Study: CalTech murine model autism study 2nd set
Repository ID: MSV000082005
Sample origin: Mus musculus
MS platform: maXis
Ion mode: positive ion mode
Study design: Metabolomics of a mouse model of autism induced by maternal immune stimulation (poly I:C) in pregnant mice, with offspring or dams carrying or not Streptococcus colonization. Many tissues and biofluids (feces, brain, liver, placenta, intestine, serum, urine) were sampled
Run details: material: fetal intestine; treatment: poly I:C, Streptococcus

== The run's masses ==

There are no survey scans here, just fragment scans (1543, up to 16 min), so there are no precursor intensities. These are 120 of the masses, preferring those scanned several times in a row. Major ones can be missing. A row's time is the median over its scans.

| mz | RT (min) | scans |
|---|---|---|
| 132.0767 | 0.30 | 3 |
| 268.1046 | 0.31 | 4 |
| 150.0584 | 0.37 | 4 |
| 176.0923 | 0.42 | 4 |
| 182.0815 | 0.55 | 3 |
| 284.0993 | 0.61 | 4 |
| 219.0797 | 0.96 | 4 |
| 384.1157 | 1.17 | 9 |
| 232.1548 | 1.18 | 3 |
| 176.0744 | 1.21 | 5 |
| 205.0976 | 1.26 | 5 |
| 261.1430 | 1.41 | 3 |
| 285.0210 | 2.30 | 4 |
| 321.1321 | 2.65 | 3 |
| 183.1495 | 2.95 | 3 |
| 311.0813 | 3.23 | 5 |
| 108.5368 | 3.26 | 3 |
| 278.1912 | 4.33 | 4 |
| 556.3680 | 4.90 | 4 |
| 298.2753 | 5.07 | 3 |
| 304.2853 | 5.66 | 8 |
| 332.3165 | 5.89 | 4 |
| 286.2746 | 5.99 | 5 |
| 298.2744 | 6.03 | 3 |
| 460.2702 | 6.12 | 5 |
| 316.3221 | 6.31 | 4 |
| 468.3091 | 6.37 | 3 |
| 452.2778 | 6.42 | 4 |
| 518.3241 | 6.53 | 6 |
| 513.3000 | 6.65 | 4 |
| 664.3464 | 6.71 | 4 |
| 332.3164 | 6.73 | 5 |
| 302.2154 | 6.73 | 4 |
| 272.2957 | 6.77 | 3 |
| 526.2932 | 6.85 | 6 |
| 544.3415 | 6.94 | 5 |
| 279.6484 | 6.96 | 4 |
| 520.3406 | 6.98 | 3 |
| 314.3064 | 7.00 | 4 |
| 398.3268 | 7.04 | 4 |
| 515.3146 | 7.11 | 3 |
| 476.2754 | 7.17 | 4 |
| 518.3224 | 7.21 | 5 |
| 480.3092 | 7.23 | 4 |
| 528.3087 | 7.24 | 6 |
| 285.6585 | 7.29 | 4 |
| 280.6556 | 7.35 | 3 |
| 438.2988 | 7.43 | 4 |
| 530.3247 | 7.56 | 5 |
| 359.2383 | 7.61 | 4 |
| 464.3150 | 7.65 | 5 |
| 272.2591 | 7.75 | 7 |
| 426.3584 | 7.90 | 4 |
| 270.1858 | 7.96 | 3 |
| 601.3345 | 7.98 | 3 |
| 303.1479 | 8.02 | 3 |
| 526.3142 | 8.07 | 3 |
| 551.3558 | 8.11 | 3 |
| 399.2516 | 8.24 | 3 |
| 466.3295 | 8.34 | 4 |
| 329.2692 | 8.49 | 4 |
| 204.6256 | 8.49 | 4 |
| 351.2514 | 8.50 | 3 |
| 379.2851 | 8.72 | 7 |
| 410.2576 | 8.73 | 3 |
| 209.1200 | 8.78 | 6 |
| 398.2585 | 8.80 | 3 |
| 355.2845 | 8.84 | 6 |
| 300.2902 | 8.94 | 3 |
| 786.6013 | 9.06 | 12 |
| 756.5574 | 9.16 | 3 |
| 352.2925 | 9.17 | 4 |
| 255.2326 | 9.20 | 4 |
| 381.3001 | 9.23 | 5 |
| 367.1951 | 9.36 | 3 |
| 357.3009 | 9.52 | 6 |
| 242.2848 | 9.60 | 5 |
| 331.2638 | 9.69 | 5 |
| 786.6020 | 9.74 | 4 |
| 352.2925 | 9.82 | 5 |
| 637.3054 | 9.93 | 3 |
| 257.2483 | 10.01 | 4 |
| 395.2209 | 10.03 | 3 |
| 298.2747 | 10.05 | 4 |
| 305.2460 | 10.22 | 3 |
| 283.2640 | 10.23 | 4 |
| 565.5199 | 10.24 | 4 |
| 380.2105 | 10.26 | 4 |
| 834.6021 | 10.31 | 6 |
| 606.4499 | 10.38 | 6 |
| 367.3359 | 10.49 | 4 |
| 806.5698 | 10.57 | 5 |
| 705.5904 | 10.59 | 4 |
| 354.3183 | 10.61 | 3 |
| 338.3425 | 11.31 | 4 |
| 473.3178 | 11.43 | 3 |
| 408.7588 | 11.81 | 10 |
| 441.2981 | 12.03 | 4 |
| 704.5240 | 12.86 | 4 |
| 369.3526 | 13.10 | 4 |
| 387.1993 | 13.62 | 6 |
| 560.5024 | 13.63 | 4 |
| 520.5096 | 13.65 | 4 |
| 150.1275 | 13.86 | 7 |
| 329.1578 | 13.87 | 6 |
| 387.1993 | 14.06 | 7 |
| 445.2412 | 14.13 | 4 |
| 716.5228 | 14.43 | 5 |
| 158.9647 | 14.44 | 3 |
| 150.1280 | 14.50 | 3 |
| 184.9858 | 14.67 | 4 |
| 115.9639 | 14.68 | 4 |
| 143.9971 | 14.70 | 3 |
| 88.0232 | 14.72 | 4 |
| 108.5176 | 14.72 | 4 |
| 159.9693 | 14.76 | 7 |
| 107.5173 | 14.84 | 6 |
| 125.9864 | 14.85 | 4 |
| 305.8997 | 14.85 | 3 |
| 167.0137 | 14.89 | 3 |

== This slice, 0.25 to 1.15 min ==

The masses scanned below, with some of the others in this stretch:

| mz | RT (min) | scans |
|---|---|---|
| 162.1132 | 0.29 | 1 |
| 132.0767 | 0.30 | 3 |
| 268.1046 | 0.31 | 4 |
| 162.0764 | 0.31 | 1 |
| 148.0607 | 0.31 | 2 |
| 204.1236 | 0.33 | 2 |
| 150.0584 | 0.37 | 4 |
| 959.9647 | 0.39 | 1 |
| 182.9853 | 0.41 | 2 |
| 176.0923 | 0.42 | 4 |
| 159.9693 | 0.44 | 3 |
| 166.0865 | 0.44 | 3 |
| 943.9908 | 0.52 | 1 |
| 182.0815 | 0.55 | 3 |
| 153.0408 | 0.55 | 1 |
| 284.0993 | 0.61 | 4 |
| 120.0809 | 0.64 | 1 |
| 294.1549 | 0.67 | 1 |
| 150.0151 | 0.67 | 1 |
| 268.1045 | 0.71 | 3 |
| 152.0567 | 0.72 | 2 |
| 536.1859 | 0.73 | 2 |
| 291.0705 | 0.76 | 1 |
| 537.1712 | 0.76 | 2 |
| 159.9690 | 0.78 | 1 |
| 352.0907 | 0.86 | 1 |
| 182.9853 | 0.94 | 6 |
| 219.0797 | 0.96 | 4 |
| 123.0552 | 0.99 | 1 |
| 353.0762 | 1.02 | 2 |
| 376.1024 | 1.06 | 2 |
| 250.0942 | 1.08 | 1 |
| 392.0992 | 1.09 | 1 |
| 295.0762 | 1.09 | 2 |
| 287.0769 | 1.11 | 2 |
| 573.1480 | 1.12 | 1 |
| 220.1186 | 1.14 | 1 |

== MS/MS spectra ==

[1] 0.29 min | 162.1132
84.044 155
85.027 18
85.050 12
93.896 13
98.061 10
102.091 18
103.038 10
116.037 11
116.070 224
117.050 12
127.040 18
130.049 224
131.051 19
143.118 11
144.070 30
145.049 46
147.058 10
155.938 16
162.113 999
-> Neutral losses: C2H6O to 116.070. Low-mass fragments fit 116.070 C5H10NO2+, 102.091 C5H12NO+.

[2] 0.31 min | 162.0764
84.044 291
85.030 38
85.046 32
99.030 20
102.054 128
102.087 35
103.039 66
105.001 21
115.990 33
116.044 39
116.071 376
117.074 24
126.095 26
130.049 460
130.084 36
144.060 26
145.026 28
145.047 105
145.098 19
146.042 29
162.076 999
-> C6H12NO4+; most likely C6H11NO4 as [M+H]+. No structure assigned. Likely class: Carboxylic acids and derivatives. This scan alone may not settle the call.
Ranked candidates for C6H11NO4 [M+H]+:
  Glutamic acid gamma methyl ester, COC(=O)CCC(N)C(=O)O 28%
  something else 72%
Annotated peaks:
  84.044 = C4H6NO+ loss of C2H6O3
  102.054 = C4H8NO2+ loss of C2H4O2
  103.039 = C4H7O3+ loss of C2H5NO
  116.071 = C5H10NO2+ loss of CH2O2
  130.049 = C5H8NO3+ loss of CH4O
  162.076 = C6H12NO4+ (precursor)

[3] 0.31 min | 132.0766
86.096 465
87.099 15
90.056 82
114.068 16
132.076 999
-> The ion is C4H10N3O2+.

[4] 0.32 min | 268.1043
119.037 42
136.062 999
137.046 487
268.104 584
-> [M+H]+ of C10H13N5O4, probably Adenosine, Nc1ncnc2c1ncn2C1OC(CO)C(O)C1O. Likely class: Purine nucleosides.
Ranked candidates for C10H13N5O4 [M+H]+:
  Adenosine, Nc1ncnc2c1ncn2C1OC(CO)C(O)C1O 83%
  something else 17%
Annotated peaks:
  136.062 = C5H6N5+ protonated adenine
  137.046 = C5H5N4O+ loss of C5H9NO3
  268.104 = C10H14N5O4+ (precursor)

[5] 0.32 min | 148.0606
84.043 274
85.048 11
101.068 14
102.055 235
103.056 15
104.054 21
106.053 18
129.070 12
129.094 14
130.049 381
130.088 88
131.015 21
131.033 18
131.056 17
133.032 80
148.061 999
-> [M+H]+ of C5H9NO4, probably glutamic acid, NC(CCC(=O)O)C(=O)O. Likely class: Carboxylic acids and derivatives. This scan alone may not settle the call.
Ranked candidates for C5H9NO4 [M+H]+:
  glutamic acid, NC(CCC(=O)O)C(=O)O 87%
  something else 13%
Annotated peaks:
  102.055 = C4H8NO2+ loss of CH2O2
  130.049 = C5H8NO3+ loss of H2O
  131.033 = C5H7O4+ loss of NH3
  148.061 = C5H10NO4+ (precursor)

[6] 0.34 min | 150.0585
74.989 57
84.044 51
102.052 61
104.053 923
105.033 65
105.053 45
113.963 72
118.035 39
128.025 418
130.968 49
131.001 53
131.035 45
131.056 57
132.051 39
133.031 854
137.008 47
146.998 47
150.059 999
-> [M+H]+ of C5H11NO2S, probably Methionine, CSCCC(N)C(=O)O. Likely class: Carboxylic acids and derivatives. This scan alone may not settle the call.
Ranked candidates for C5H11NO2S [M+H]+:
  Methionine, CSCCC(N)C(=O)O 85%
  something else 15%
Annotated peaks:
  74.989 = C2H3OS+ loss of C3H9NO
  84.044 = C4H6NO+
  104.053 = C4H10NS+ loss of CH2O2
  133.031 = C5H9O2S+ loss of NH3
  150.059 = C5H12NO2S+ (precursor)

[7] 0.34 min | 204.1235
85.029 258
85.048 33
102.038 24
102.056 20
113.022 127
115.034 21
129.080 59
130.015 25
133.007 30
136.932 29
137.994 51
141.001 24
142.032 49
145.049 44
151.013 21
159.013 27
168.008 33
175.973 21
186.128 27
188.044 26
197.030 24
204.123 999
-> The ion is C9H18NO4+.

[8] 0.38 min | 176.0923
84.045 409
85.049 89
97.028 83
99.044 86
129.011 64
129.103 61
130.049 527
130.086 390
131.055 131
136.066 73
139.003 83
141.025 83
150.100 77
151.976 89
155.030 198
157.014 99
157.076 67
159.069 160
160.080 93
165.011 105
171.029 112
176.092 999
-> C7H14NO4+; most likely C7H13NO4 as [M+H]+. No structure assigned.

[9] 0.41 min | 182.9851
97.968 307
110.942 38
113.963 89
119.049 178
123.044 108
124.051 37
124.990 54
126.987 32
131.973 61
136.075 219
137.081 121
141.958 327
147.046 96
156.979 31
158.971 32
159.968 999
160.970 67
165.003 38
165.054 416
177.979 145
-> Reads as inorganic or metal-containing ion.

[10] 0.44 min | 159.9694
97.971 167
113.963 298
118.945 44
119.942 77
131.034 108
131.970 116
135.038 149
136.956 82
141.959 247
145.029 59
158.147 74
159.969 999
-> Reads as inorganic or metal-containing ion.

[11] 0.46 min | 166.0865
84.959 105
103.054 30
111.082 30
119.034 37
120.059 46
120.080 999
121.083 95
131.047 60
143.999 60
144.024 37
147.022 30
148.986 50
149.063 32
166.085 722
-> Phenylalanine, NC(Cc1ccccc1)C(=O)O; C9H11NO2, [M+H]+. No standard was run. Likely class: Carboxylic acids and derivatives. This scan alone may not settle the call.
Ranked candidates for C9H11NO2 [M+H]+:
  Phenylalanine, NC(Cc1ccccc1)C(=O)O 92%
  something else 8%
Annotated peaks:
  120.080 = C8H10N+ phenylalanine immonium
  166.085 = C9H12NO2+ (precursor)

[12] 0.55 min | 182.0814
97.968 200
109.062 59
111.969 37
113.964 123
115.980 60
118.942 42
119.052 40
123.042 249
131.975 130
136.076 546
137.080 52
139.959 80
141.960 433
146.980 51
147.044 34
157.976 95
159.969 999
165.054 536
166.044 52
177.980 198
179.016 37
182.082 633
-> The ion is C9H12NO3+. Some main peaks are unassigned, so the spectrum may be mixed.

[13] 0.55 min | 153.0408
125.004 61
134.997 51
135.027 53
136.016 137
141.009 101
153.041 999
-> Tentative composition C5H5N4O2+.

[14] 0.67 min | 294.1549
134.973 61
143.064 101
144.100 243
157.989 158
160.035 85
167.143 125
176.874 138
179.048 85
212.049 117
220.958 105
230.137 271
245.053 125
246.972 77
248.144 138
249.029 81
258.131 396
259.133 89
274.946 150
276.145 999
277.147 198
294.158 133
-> C12H24NO7+; most likely C12H23NO7 as [M+H]+. No structure assigned.

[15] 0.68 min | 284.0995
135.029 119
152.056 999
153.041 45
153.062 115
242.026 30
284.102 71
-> C10H14N5O5+; most likely C10H13N5O5 as [M+H]+. No structure assigned. This scan alone may not settle the call.
Annotated peaks:
  135.029 = C4H7O5+ loss of C6H7N5
  153.041 = C5H5N4O2+ loss of C5H9NO3
  284.102 = C10H14N5O5+ (precursor)

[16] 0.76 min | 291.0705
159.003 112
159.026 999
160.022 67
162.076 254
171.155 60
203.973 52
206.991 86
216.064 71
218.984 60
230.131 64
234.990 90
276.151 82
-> Tentative formulas, best first: C10H12N4NaO5+ 0.09.

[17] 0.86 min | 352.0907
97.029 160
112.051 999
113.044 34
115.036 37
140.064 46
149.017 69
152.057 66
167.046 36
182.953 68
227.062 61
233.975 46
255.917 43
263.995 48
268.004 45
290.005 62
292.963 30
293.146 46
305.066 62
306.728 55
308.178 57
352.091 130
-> Low-mass fragments fit 112.051 C4H6N3O+, 97.029 C5H5O2+.

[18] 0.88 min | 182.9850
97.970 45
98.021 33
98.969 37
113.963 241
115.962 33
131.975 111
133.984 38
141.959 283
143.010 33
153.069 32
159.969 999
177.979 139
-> Reads as inorganic or metal-containing ion.

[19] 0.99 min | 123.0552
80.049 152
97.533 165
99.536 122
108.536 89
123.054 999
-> The ion is C6H7N2O+. This scan alone may not settle the call.

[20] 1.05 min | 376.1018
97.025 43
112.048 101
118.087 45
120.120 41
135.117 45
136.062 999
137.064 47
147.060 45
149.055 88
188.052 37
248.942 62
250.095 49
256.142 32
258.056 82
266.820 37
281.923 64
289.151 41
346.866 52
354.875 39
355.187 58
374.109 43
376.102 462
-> C12H19N5O7P+; most likely C12H18N5O7P as [M+H]+. No structure assigned. Likely class: Purine nucleotides. This scan alone may not settle the call.
Ranked candidates for C12H18N5O7P [M+H]+:
  CCOP(=O)(O)OCC1OC(n2cnc3c(N)ncnc32)C(O)C1O 21%
  something else 79%
Annotated peaks:
  118.087 = C5H12NO2+
  250.095 = C8H17N3O4P+ loss of C4H2N2O3
  376.102 = C12H19N5O7P+ (precursor)

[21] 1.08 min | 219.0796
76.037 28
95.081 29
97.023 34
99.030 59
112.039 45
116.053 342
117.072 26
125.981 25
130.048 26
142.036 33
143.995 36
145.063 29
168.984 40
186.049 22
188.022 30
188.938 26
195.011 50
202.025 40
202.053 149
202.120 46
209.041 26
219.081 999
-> Tentative composition C8H15N2O3S+. Likely class: Carboxylic acids and derivatives.
Annotated peaks:
  112.039 = C5H6NO2+ loss of C3H9NOS
  116.053 = C5H10NS+ loss of C3H5NO3
  202.053 = C8H12NO3S+ loss of NH3
  219.081 = C8H15N2O3S+ (precursor)

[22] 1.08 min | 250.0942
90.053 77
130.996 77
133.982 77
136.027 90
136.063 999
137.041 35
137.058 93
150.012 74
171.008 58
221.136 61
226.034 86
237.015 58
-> C10H12N5O3+; most likely C10H11N5O3 as [M+H]+. No structure assigned. This scan alone may not settle the call.
Ranked candidates for C10H11N5O3 [M+H]+:
  Nc1ncnc2c1ncn2C1OC(CO)C=C1O 9%
  Nc1ncnc2c1ncn2C1C=C(O)C(CO)O1 (in silico) 5%
  Nc1ncnc2c1ncn2C1OC(CO)C2OC21 3%
  something else 83%

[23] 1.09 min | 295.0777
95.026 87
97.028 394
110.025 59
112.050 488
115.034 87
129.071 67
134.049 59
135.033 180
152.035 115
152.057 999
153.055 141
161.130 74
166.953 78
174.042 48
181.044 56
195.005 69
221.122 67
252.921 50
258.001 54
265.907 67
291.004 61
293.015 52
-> Low-mass fragments fit 153.055 C8H9O3+, 129.071 C10H9+, 97.028 C5H5O2+.

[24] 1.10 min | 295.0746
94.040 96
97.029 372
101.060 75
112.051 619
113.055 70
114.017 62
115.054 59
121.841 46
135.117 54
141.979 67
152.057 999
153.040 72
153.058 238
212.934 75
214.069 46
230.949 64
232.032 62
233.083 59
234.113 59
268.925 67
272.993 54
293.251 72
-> Low-mass fragments fit 135.117 C10H15+, 115.054 C9H7+, 101.060 C5H9O2+, 97.029 C5H5O2+, 94.040 C4H4N3+.

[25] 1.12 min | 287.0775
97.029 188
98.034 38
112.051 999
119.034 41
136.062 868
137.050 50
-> Low-mass fragments fit 136.062 C5H6N5+, 112.051 C4H6N3O+, 97.029 C5H5O2+.

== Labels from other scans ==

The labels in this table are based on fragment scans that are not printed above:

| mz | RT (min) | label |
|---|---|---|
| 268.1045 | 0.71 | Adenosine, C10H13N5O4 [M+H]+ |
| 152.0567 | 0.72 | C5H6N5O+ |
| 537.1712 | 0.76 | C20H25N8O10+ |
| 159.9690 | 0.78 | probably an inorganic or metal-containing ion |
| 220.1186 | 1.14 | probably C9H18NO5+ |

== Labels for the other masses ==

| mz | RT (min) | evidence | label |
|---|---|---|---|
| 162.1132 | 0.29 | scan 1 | unknown |
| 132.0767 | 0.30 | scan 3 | probably C4H10N3O2+ |
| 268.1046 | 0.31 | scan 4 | likely Adenosine, C10H13N5O4 [M+H]+ |
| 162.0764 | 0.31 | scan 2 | probably C6H11NO4 [M+H]+ |
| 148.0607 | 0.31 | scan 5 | likely glutamic acid, C5H9NO4 [M+H]+ |
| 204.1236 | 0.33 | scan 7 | probably C9H18NO4+ |
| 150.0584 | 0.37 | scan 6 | likely Methionine, C5H11NO2S [M+H]+ |
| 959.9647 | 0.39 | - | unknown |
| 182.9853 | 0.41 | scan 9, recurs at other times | probably an inorganic or metal-containing ion (perhaps background, or a peak's tail) |
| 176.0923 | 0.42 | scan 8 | probably C7H13NO4 [M+H]+ |
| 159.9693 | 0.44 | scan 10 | probably an inorganic or metal-containing ion |
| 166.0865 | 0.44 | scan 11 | likely Phenylalanine, C9H11NO2 [M+H]+ |
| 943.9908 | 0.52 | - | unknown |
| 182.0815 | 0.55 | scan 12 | probably C9H12NO3+ (the spectrum may be mixed) |
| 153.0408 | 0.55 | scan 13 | tentatively C5H5N4O2+ |
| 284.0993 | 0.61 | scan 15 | probably C10H13N5O5 [M+H]+ |
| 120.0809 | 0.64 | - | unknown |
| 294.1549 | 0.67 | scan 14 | probably C12H23NO7 [M+H]+ |
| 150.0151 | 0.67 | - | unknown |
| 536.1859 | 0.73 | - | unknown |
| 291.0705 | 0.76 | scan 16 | unknown |
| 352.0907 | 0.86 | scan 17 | unknown |
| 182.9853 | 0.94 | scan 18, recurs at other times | probably an inorganic or metal-containing ion (perhaps background, or a peak's tail) |
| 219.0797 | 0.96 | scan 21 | tentatively C8H15N2O3S+ |
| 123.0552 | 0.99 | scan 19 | probably C6H7N2O+ |
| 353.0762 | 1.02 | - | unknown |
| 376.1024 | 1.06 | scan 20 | probably C12H18N5O7P [M+H]+ |
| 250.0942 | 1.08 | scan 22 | probably C10H11N5O3 [M+H]+ |
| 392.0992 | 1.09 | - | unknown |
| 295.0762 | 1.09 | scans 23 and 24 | unknown |
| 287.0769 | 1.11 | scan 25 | unknown |
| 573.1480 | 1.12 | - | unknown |